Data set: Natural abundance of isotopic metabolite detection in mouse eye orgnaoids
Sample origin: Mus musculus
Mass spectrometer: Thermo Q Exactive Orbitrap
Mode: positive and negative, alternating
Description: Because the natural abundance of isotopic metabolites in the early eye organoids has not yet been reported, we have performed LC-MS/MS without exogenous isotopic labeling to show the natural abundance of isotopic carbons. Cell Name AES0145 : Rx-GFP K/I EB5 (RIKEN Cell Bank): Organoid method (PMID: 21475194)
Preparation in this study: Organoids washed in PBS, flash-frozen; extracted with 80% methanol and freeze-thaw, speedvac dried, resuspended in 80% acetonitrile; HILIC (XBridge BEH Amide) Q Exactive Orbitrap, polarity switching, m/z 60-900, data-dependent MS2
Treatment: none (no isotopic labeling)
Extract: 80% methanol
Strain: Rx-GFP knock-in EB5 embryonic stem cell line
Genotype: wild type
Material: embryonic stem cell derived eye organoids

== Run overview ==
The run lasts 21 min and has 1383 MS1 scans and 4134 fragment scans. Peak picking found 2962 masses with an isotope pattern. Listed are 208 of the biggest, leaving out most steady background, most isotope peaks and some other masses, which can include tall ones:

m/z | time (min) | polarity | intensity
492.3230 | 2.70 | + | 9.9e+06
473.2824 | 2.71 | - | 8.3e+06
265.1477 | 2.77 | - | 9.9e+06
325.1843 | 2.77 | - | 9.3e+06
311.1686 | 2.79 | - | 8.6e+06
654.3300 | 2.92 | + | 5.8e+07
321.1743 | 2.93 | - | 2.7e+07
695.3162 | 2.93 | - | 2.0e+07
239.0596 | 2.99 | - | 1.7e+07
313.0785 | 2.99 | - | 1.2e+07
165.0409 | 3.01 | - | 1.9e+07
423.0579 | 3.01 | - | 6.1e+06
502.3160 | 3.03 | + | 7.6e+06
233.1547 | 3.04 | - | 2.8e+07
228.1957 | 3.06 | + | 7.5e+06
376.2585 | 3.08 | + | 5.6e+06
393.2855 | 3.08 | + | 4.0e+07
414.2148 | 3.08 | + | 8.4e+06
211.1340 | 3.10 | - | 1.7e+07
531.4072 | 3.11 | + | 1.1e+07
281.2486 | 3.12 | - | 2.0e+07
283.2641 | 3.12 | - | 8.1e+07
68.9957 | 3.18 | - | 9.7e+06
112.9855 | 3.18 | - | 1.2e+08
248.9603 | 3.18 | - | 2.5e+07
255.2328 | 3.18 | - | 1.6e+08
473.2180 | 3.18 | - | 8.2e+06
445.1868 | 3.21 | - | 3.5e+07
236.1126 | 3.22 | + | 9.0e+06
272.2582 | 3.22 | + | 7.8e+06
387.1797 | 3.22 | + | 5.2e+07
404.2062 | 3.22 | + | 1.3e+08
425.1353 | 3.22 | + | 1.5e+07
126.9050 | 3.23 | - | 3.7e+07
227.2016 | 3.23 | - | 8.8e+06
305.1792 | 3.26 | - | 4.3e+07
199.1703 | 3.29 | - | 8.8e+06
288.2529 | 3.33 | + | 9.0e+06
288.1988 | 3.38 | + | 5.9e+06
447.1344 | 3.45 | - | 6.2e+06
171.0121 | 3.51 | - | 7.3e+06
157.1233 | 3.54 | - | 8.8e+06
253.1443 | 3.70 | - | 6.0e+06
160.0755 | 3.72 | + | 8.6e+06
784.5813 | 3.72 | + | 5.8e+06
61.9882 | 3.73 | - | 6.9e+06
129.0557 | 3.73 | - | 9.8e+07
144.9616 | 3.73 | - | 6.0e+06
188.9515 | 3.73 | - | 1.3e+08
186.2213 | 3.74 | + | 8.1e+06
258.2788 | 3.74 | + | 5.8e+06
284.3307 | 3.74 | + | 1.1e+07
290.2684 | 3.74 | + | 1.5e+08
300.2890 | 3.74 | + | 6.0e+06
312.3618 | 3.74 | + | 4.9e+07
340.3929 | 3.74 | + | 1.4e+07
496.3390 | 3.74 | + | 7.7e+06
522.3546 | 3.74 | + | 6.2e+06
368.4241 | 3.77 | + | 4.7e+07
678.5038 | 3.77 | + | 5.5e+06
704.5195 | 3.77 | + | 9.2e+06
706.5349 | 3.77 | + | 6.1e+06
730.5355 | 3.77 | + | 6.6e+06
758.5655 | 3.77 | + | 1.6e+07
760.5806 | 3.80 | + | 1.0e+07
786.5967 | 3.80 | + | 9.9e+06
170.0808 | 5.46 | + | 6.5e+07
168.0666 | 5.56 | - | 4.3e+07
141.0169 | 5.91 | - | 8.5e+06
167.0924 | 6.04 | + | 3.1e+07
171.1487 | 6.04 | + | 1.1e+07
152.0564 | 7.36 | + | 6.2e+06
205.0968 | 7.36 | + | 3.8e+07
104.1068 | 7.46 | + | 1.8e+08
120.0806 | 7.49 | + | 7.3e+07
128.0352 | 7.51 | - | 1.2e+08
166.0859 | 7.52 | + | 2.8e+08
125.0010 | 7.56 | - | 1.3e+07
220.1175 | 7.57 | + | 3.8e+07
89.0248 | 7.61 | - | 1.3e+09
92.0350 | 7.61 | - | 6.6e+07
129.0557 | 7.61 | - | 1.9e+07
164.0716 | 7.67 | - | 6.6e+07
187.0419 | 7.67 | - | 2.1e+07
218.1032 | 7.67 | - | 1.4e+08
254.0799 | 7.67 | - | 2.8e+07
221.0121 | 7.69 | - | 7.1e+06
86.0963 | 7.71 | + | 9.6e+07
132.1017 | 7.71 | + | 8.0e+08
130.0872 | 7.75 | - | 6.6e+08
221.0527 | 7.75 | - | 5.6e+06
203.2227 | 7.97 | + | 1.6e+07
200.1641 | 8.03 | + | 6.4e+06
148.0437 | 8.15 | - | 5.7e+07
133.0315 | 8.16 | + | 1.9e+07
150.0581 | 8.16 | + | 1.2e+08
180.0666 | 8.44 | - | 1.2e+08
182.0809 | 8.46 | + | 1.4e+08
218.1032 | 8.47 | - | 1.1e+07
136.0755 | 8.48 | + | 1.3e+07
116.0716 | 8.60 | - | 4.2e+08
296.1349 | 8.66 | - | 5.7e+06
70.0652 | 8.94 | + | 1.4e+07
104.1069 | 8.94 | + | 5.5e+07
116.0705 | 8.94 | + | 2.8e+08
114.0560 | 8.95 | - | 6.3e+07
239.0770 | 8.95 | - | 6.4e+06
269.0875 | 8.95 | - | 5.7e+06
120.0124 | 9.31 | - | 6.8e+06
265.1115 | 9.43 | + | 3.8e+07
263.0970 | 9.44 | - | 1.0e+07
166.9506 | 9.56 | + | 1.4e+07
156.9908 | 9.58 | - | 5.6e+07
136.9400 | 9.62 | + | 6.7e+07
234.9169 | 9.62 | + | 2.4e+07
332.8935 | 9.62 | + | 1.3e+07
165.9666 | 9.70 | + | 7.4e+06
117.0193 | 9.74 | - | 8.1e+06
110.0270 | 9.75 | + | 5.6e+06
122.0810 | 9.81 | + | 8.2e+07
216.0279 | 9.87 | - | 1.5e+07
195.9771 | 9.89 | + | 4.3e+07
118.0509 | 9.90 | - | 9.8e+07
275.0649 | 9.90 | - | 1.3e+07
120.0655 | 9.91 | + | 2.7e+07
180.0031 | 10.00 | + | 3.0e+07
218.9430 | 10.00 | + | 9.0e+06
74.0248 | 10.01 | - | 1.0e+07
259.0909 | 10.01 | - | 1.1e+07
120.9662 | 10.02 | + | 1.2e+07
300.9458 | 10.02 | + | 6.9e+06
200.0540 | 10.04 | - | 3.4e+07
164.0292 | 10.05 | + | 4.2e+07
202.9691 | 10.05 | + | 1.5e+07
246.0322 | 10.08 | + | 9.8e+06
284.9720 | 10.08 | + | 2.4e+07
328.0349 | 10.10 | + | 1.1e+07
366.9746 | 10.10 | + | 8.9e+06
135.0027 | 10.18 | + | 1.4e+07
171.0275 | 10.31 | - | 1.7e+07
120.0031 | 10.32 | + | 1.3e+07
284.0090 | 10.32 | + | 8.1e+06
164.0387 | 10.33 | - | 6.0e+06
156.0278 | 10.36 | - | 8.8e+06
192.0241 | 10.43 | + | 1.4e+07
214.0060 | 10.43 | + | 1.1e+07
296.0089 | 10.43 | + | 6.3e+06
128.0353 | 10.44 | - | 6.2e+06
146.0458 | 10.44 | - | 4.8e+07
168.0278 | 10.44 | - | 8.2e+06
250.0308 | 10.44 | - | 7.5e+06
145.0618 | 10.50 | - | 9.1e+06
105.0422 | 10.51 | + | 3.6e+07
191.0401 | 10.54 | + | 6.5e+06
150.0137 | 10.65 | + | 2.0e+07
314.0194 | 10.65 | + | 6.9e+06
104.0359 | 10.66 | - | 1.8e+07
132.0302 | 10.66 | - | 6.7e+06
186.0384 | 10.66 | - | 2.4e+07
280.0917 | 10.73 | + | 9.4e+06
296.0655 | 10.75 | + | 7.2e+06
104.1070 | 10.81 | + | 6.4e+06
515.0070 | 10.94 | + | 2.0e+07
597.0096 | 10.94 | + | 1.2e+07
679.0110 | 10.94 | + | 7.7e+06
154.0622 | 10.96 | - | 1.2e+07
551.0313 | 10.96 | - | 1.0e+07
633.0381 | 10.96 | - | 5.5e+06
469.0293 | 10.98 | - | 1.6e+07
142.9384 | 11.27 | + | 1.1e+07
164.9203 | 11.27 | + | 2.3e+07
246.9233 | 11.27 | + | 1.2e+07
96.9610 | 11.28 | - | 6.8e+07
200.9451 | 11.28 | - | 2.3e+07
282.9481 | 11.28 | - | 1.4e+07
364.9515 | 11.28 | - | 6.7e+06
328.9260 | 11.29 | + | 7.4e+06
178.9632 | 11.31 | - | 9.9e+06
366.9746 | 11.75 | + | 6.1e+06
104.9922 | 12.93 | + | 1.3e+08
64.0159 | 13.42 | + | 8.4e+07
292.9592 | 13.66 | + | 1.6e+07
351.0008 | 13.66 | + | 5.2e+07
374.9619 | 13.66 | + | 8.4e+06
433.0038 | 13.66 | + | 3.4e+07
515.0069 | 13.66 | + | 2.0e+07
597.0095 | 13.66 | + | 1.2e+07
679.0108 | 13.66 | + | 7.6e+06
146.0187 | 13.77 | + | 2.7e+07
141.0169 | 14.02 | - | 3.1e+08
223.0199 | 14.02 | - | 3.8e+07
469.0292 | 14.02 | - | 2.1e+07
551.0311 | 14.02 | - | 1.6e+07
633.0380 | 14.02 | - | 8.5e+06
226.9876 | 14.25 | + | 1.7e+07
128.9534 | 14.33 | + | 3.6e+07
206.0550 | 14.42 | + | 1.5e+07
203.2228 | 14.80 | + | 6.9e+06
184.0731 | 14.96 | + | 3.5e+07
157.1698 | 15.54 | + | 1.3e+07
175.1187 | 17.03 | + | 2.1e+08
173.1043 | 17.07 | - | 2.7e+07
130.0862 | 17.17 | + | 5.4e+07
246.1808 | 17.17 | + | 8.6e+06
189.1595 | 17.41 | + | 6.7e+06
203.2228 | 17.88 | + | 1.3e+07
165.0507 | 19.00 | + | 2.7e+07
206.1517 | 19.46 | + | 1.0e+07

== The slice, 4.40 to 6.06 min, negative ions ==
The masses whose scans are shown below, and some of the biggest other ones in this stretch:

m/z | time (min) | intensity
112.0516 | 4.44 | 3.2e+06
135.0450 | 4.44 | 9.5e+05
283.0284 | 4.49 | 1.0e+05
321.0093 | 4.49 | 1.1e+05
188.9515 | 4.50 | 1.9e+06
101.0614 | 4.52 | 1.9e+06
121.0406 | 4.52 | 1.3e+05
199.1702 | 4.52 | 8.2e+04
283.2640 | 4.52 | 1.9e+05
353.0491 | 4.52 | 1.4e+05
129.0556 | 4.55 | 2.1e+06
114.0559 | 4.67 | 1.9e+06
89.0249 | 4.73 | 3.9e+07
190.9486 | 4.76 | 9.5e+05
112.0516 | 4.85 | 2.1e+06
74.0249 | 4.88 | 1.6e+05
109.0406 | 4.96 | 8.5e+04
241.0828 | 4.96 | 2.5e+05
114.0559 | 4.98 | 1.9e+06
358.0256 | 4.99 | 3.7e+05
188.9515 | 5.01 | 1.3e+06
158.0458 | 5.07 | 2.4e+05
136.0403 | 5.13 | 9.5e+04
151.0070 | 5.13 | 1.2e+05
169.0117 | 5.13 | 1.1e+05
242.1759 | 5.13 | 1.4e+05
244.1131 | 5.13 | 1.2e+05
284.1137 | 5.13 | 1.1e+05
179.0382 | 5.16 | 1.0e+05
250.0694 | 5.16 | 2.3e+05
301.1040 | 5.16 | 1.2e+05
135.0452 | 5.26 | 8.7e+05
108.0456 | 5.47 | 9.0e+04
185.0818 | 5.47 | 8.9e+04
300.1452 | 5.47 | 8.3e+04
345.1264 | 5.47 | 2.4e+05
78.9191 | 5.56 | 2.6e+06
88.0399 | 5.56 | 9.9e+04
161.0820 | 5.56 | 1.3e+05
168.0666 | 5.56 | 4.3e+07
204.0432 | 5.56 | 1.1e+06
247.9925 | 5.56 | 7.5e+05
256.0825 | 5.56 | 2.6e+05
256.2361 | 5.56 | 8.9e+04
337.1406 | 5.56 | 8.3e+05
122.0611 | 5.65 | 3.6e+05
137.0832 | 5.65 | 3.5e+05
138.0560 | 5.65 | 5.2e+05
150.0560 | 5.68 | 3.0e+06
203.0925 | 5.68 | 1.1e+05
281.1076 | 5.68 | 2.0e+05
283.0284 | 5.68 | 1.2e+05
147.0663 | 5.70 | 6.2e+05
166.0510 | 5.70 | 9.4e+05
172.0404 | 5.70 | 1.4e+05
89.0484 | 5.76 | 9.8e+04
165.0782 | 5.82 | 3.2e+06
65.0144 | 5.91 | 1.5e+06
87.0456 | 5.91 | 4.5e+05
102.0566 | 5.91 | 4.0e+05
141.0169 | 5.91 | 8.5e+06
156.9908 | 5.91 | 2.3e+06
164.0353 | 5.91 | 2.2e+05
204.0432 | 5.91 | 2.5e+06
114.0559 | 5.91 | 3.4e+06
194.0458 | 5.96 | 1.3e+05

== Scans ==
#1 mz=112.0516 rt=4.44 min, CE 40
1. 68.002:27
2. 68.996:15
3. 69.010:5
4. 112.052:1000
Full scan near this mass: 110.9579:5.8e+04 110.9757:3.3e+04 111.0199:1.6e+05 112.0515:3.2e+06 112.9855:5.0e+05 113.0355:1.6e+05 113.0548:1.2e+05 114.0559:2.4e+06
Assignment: C4H6N3O-; most likely C4H7N3O as [M-H]-. No structure assigned.
Ranked candidates for C4H7N3O [M-H]-: 3-cyano-1,1-dimethylurea, CN(C)C(=O)NC#N: 0.12 | Creatinine, CN1CC(=O)NC1=N: 0.12 | something else: 0.76
Peak formulas, by exact mass: 68.002 C2N2O-• | 69.010 C2HN2O- | 112.052 C4H6N3O- precursor

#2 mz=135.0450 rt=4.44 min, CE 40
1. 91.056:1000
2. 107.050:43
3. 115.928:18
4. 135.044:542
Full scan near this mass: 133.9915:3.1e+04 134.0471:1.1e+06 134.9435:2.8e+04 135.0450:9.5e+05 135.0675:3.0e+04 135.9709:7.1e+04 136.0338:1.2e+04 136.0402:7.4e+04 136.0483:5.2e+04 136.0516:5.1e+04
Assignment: C8H7O2-; most likely C8H8O2 as [M-H]-. No structure assigned.
Ranked candidates for C8H8O2 [M-H]-: o-Toluic acid, Cc1ccccc1C(=O)O: 0.07 | 4-Methylbenzoic acid, Cc1ccc(C(=O)O)cc1: 0.06 | something else: 0.87
Peak formulas, by exact mass: 91.056 C7H7- | 107.050 C7H7O- | 135.044 C8H7O2- precursor

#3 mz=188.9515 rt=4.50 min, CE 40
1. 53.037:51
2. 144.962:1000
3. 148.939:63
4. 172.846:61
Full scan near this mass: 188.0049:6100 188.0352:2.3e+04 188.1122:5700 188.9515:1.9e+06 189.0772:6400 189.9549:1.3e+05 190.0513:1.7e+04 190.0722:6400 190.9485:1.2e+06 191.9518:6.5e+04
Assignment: C7H3Cl2O2-; most likely C7H4Cl2O2 as [M-H]-. No structure assigned.
Ranked candidates for C7H4Cl2O2 [M-H]-: 2,4-Dichlorobenzoic acid, O=C(O)c1ccc(Cl)cc1Cl: 0.40 | 2,5-dichlorobenzoic acid, O=C(O)c1cc(Cl)ccc1Cl: 0.14 | 3,4-dichlorobenzoic acid, O=C(O)c1ccc(Cl)c(Cl)c1: 0.12 | something else: 0.34
Peak formulas, by exact mass: 144.962 C6H3Cl2-

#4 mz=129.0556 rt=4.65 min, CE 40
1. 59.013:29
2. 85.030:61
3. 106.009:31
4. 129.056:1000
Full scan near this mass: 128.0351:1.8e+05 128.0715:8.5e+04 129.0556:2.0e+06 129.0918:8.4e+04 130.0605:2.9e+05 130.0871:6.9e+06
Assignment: C6H9O3-; most likely C6H10O3 as [M-H]-. No structure assigned.
Ranked candidates for C6H10O3 [M-H]-: 2-Oxohexanoic acid, CCCCC(=O)C(=O)O: 0.33 | 6-methyl-3,6-dihydro-2H-pyran-2,3-diol, CC1C=CC(O)C(O)O1: 0.11 | 4-methyl-2-oxopentanoic acid, CC(C)CC(=O)C(=O)O: 0.06 | something else: 0.50
Peak formulas, by exact mass: 59.013 C2H3O2- | 85.030 C4H5O2- | 129.056 C6H9O3- precursor

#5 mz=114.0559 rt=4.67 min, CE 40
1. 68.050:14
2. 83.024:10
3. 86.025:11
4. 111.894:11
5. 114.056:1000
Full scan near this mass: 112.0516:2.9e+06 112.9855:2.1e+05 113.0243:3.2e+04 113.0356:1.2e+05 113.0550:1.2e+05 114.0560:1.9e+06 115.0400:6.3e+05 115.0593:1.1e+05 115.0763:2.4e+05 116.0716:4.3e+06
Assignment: Ion formula C5H8NO2-; adduct and structure open.
Peak formulas, by exact mass: 68.050 C4H6N- | 86.025 C3H4NO2- | 114.056 C5H8NO2- precursor

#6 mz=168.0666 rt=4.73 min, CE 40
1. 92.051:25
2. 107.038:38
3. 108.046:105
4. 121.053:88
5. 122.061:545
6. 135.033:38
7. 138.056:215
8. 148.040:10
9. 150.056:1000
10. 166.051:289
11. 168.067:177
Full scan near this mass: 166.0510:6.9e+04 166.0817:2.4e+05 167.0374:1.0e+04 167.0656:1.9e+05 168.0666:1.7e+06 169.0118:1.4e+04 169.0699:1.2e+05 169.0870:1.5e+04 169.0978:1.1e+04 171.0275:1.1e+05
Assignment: Level 2: pyridoxine | C8H11NO3 | [M-H]- | Cc1ncc(CO)c(CO)c1O. Belongs to Organoheterocyclic compounds > Pyridines and derivatives.
Peak formulas, by exact mass: 108.046 C6H6NO- | 122.061 C7H8NO- | 138.056 C7H8NO2- | 150.056 C8H8NO2- | 168.067 C8H10NO3- precursor

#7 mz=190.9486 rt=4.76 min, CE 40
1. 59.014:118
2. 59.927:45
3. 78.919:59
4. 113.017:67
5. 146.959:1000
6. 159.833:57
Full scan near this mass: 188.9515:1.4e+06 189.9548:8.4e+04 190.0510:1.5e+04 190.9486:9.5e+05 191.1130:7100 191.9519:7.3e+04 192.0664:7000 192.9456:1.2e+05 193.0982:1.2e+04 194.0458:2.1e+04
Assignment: Ion formula C7H3Cl2O2-; adduct and structure open. The selected precursor is its M+2 isotope peak.

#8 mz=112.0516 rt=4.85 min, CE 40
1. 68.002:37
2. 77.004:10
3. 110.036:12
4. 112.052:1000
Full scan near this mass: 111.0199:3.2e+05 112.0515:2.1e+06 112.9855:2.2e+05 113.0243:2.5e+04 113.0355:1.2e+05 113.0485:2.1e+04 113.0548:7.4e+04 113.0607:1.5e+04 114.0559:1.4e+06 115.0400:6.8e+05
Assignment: C4H6N3O-; most likely C4H7N3O as [M-H]-. No structure assigned.
Peak formulas, by exact mass: 68.002 C2N2O-• | 112.052 C4H6N3O- precursor

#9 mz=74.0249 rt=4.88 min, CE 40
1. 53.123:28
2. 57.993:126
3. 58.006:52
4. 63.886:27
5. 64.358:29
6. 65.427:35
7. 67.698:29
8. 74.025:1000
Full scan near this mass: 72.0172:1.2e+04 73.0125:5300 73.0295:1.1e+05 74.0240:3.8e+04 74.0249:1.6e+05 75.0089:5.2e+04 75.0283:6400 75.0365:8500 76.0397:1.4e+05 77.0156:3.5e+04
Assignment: Tentatively Acetohydroxamic acid, CC(=O)NO (C2H5NO2, [M-H]-).
Ranked candidates for C2H5NO2 [M-H]-: Acetohydroxamic acid, CC(=O)NO: 0.51 | something else: 0.49
Peak formulas, by exact mass: 57.993 CNO2- | 74.025 C2H4NO2- precursor

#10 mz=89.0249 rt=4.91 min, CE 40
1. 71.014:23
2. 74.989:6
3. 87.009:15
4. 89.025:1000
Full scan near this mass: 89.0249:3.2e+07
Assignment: C3H5O3-; most likely C3H6O3 as [M-H]-. No structure assigned.
Ranked candidates for C3H6O3 [M-H]-: Lactic acid, CC(O)C(=O)O: 0.31 | Dihydroxyacetone, O=C(CO)CO: 0.11 | something else: 0.58
Peak formulas, by exact mass: 71.014 C3H3O2- | 89.025 C3H5O3- precursor

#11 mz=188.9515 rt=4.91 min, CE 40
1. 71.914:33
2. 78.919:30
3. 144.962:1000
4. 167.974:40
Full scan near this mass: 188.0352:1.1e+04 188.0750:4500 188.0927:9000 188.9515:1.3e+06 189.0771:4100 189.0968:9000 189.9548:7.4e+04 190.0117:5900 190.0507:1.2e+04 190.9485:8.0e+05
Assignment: C7H3Cl2O2-; most likely C7H4Cl2O2 as [M-H]-. No structure assigned.
Ranked candidates for C7H4Cl2O2 [M-H]-: 2,4-Dichlorobenzoic acid, O=C(O)c1ccc(Cl)cc1Cl: 0.37 | 2,5-dichlorobenzoic acid, O=C(O)c1cc(Cl)ccc1Cl: 0.15 | 3,4-dichlorobenzoic acid, O=C(O)c1ccc(Cl)c(Cl)c1: 0.14 | something else: 0.34
Peak formulas, by exact mass: 144.962 C6H3Cl2-

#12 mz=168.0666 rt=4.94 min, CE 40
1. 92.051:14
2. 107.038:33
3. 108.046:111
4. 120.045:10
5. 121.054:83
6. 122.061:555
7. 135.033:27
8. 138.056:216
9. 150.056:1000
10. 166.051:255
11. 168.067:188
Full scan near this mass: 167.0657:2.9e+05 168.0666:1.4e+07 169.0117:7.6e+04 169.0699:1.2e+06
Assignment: [M-H]- of pyridoxine (C8H11NO3); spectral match. Cc1ncc(CO)c(CO)c1O Isomers are not excluded. Belongs to Organoheterocyclic compounds / Pyridines and derivatives.
Peak formulas, by exact mass: 108.046 C6H6NO- | 122.061 C7H8NO- | 138.056 C7H8NO2- | 150.056 C8H8NO2- | 168.067 C8H10NO3- precursor

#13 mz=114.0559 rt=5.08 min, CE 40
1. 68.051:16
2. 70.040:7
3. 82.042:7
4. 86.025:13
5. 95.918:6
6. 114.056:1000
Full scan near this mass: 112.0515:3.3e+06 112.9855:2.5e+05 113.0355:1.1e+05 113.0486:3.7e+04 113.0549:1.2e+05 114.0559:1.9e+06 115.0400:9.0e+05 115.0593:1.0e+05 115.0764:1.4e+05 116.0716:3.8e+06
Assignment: Ion formula C5H8NO2-; adduct and structure open.
Peak formulas, by exact mass: 68.051 C4H6N- | 86.025 C3H4NO2- | 114.056 C5H8NO2- precursor

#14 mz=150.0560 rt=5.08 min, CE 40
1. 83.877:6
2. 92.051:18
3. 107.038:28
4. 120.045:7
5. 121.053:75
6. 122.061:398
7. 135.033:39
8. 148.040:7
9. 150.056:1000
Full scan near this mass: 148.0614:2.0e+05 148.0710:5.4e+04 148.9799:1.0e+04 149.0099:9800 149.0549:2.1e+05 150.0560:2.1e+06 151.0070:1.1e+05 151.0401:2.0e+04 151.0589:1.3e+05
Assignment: Ion formula C8H8NO2-; adduct and structure open.
Peak formulas, by exact mass: 92.051 C6H6N- | 121.053 C7H7NO-• | 122.061 C7H8NO- | 150.056 C8H8NO2- precursor

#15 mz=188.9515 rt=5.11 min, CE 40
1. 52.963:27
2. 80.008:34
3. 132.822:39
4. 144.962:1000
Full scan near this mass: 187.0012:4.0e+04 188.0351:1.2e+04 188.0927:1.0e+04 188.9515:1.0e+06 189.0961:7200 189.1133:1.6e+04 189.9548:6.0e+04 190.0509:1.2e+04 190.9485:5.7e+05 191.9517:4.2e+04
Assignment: C7H3Cl2O2-; most likely C7H4Cl2O2 as [M-H]-. No structure assigned.
Ranked candidates for C7H4Cl2O2 [M-H]-: 2,4-Dichlorobenzoic acid, O=C(O)c1ccc(Cl)cc1Cl: 0.37 | 2,5-dichlorobenzoic acid, O=C(O)c1cc(Cl)ccc1Cl: 0.13 | 3,4-dichlorobenzoic acid, O=C(O)c1ccc(Cl)c(Cl)c1: 0.13 | something else: 0.37
Peak formulas, by exact mass: 144.962 C6H3Cl2-

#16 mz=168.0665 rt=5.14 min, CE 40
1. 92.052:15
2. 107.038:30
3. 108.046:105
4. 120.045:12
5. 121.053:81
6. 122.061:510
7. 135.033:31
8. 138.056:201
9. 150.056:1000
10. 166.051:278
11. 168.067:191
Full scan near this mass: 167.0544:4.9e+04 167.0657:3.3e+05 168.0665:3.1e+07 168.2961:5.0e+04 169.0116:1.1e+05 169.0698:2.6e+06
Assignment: pyridoxine, C8H11NO3, [M-H]-, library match (level 2). SMILES Cc1ncc(CO)c(CO)c1O.
Peak formulas, by exact mass: 108.046 C6H6NO- | 122.061 C7H8NO- | 138.056 C7H8NO2- | 150.056 C8H8NO2- | 168.067 C8H10NO3- precursor

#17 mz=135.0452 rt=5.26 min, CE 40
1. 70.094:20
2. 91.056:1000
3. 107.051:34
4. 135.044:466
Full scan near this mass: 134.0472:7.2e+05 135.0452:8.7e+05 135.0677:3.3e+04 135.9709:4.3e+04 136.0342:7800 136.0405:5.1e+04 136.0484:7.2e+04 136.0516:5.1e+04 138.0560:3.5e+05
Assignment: C8H7O2-; most likely C8H8O2 as [M-H]-. No structure assigned.
Peak formulas, by exact mass: 91.056 C7H7- | 135.044 C8H7O2- precursor

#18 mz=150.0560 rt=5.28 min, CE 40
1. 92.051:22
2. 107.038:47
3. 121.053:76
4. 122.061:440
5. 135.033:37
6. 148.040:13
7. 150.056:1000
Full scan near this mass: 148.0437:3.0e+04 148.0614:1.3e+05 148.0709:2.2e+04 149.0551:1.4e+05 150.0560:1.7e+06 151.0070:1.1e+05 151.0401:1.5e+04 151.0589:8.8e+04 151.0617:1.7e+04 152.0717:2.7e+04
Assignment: Ion formula C8H8NO2-; adduct and structure open.
Peak formulas, by exact mass: 92.051 C6H6N- | 107.038 C6H5NO-• | 121.053 C7H7NO-• | 122.061 C7H8NO- | 150.056 C8H8NO2- precursor

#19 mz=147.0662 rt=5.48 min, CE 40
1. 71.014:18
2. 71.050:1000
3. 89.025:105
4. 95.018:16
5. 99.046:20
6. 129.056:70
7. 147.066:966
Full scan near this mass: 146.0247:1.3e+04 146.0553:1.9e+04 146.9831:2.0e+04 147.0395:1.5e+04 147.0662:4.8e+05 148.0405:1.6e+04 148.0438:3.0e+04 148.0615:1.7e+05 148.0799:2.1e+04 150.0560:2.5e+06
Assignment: Ion formula C6H11O4-; adduct and structure open.
Peak formulas, by exact mass: 71.050 C4H7O- | 89.025 C3H5O3- | 129.056 C6H9O3- | 147.066 C6H11O4- precursor

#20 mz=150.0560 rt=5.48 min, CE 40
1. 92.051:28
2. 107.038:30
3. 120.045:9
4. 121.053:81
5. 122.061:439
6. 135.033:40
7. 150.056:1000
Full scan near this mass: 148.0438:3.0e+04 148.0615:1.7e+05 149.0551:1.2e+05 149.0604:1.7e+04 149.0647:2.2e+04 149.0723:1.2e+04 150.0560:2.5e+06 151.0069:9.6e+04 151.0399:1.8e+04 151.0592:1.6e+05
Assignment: Ion formula C8H8NO2-; adduct and structure open.
Peak formulas, by exact mass: 92.051 C6H6N- | 121.053 C7H7NO-• | 122.061 C7H8NO- | 150.056 C8H8NO2- precursor

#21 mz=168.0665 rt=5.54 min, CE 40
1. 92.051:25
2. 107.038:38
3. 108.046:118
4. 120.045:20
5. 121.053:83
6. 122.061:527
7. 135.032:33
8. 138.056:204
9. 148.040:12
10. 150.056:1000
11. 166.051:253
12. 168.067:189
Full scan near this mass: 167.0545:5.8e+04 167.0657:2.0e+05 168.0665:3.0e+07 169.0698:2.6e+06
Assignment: Neutral formula C8H11NO3 ([M-H]-); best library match pyridoxine, SMILES Cc1ncc(CO)c(CO)c1O. Belongs to Organoheterocyclic compounds > Pyridines and derivatives.
Peak formulas, by exact mass: 108.046 C6H6NO- | 122.061 C7H8NO- | 138.056 C7H8NO2- | 150.056 C8H8NO2- | 168.067 C8H10NO3- precursor

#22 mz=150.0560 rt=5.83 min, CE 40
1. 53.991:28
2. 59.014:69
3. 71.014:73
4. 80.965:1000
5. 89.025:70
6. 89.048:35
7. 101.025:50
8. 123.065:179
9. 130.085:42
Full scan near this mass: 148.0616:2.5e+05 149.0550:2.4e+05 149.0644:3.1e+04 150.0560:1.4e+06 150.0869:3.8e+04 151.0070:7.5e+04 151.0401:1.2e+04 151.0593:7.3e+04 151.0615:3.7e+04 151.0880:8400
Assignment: Ion formula C8H8NO2-; adduct and structure open. A better scan would help confirm this. Much of the strong signal is not assigned to this ion.

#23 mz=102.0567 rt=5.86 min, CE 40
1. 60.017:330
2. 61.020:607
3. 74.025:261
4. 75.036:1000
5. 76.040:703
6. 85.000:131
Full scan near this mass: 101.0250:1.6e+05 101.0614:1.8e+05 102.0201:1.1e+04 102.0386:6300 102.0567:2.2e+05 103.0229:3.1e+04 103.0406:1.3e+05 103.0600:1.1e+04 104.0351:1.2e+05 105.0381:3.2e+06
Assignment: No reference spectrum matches. Formula: undetermined. Losses from the precursor: C2H4 to 74.025. Fragments with one fitting formula: 76.040 C2H6NO2-, 74.025 C2H4NO2-.

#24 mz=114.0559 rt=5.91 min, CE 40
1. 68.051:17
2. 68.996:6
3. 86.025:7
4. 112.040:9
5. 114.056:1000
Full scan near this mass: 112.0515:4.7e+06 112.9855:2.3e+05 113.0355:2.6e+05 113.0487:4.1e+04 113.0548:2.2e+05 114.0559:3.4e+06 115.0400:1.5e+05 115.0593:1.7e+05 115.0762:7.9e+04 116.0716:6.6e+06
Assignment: Ion formula C5H8NO2-; adduct and structure open. Likely class: Carboxylic acids and derivatives.
Peak formulas, by exact mass: 68.051 C4H6N- | 86.025 C3H4NO2- | 114.056 C5H8NO2- precursor

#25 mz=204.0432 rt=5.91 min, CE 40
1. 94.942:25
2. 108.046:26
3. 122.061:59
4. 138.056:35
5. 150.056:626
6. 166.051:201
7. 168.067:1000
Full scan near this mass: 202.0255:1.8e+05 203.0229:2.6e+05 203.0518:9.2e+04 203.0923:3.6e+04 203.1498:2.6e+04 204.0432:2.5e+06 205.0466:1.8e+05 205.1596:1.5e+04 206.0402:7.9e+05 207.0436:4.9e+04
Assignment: Ion formula C8H11ClNO3-; adduct and structure open.
Peak formulas, by exact mass: 122.061 C7H8NO- | 150.056 C8H8NO2- | 168.067 C8H10NO3-

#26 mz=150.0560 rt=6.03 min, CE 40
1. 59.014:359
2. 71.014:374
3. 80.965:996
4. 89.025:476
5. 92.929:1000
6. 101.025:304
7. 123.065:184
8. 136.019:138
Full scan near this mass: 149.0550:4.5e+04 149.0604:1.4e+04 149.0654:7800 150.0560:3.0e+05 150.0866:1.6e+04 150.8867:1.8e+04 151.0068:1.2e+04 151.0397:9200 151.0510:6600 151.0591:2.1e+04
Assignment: Ion formula C8H8NO2-; adduct and structure open. A better scan would help confirm this. Much of the strong signal is not assigned to this ion.

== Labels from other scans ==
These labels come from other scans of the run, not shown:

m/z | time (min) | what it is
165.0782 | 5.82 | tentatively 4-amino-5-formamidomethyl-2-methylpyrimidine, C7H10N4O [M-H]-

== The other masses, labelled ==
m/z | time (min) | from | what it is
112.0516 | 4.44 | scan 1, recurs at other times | probably C4H7N3O [M-H]- (perhaps background, or a peak's tail)
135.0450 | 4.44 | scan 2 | probably C8H8O2 [M-H]-
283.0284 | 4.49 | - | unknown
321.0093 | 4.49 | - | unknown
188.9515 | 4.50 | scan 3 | probably C7H4Cl2O2 [M-H]-
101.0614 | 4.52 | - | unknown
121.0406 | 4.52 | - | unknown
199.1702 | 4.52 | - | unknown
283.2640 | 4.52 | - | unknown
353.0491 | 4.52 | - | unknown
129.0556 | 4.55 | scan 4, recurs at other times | probably C6H10O3 [M-H]- (perhaps background, or a peak's tail)
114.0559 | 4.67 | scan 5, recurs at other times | C5H8NO2- (perhaps background, or a peak's tail)
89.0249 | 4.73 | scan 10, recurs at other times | probably C3H6O3 [M-H]- (perhaps background, or a peak's tail)
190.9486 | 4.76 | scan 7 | perhaps an isotope peak of C7H3Cl2O2-
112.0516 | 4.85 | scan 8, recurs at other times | probably C4H7N3O [M-H]- (perhaps background, or a peak's tail)
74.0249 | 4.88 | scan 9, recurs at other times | tentatively Acetohydroxamic acid, C2H5NO2 [M-H]- (perhaps background, or a peak's tail)
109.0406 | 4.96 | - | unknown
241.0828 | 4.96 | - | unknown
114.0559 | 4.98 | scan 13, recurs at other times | C5H8NO2- (perhaps background, or a peak's tail)
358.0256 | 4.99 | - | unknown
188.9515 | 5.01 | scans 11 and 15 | probably C7H4Cl2O2 [M-H]-
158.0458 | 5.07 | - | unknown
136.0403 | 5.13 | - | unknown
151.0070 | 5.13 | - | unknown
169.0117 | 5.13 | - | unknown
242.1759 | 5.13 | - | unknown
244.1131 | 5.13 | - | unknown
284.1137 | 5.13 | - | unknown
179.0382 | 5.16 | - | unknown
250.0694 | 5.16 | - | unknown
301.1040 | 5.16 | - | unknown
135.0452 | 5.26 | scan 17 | probably C8H8O2 [M-H]-
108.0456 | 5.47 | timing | probably an in-source fragment of the molecule that gives 168.0666 (putatively pyridoxine)
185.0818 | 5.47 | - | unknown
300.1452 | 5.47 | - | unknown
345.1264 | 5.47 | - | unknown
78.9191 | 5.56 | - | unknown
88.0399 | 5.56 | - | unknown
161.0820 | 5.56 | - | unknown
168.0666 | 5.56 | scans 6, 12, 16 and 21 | putatively pyridoxine, C8H11NO3 [M-H]-
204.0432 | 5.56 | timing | probably [M+Cl]- of the molecule that gives 168.0666 (putatively pyridoxine)
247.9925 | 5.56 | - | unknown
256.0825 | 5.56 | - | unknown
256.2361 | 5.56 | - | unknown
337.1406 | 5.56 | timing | probably [2M-H]- of the molecule that gives 168.0666 (putatively pyridoxine)
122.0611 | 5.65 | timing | probably an in-source fragment of the molecule that gives 168.0666 (putatively pyridoxine)
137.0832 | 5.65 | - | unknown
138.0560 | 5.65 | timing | probably an in-source fragment of the molecule that gives 168.0666 (putatively pyridoxine)
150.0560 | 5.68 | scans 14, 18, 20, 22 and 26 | C8H8NO2-
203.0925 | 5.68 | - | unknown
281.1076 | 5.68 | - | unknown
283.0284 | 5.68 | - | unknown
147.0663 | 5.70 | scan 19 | C6H11O4-
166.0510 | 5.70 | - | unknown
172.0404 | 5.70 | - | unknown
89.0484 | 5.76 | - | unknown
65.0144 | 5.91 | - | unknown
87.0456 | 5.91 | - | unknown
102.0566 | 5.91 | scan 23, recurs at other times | unknown (perhaps background, or a peak's tail)
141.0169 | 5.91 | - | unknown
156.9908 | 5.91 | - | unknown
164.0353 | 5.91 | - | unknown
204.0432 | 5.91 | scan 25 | C8H11ClNO3-
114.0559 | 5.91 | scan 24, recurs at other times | C5H8NO2- (perhaps background, or a peak's tail)
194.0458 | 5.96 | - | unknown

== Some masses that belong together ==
- At 5.56 min, 6 masses probably come from one molecule, putatively pyridoxine (C8H11NO3): 168.0666 [M-H]-, 204.0432 [M+Cl]-, 337.1406 [2M-H]-, 108.0456 fragment, 122.0611 fragment and 138.0560 fragment.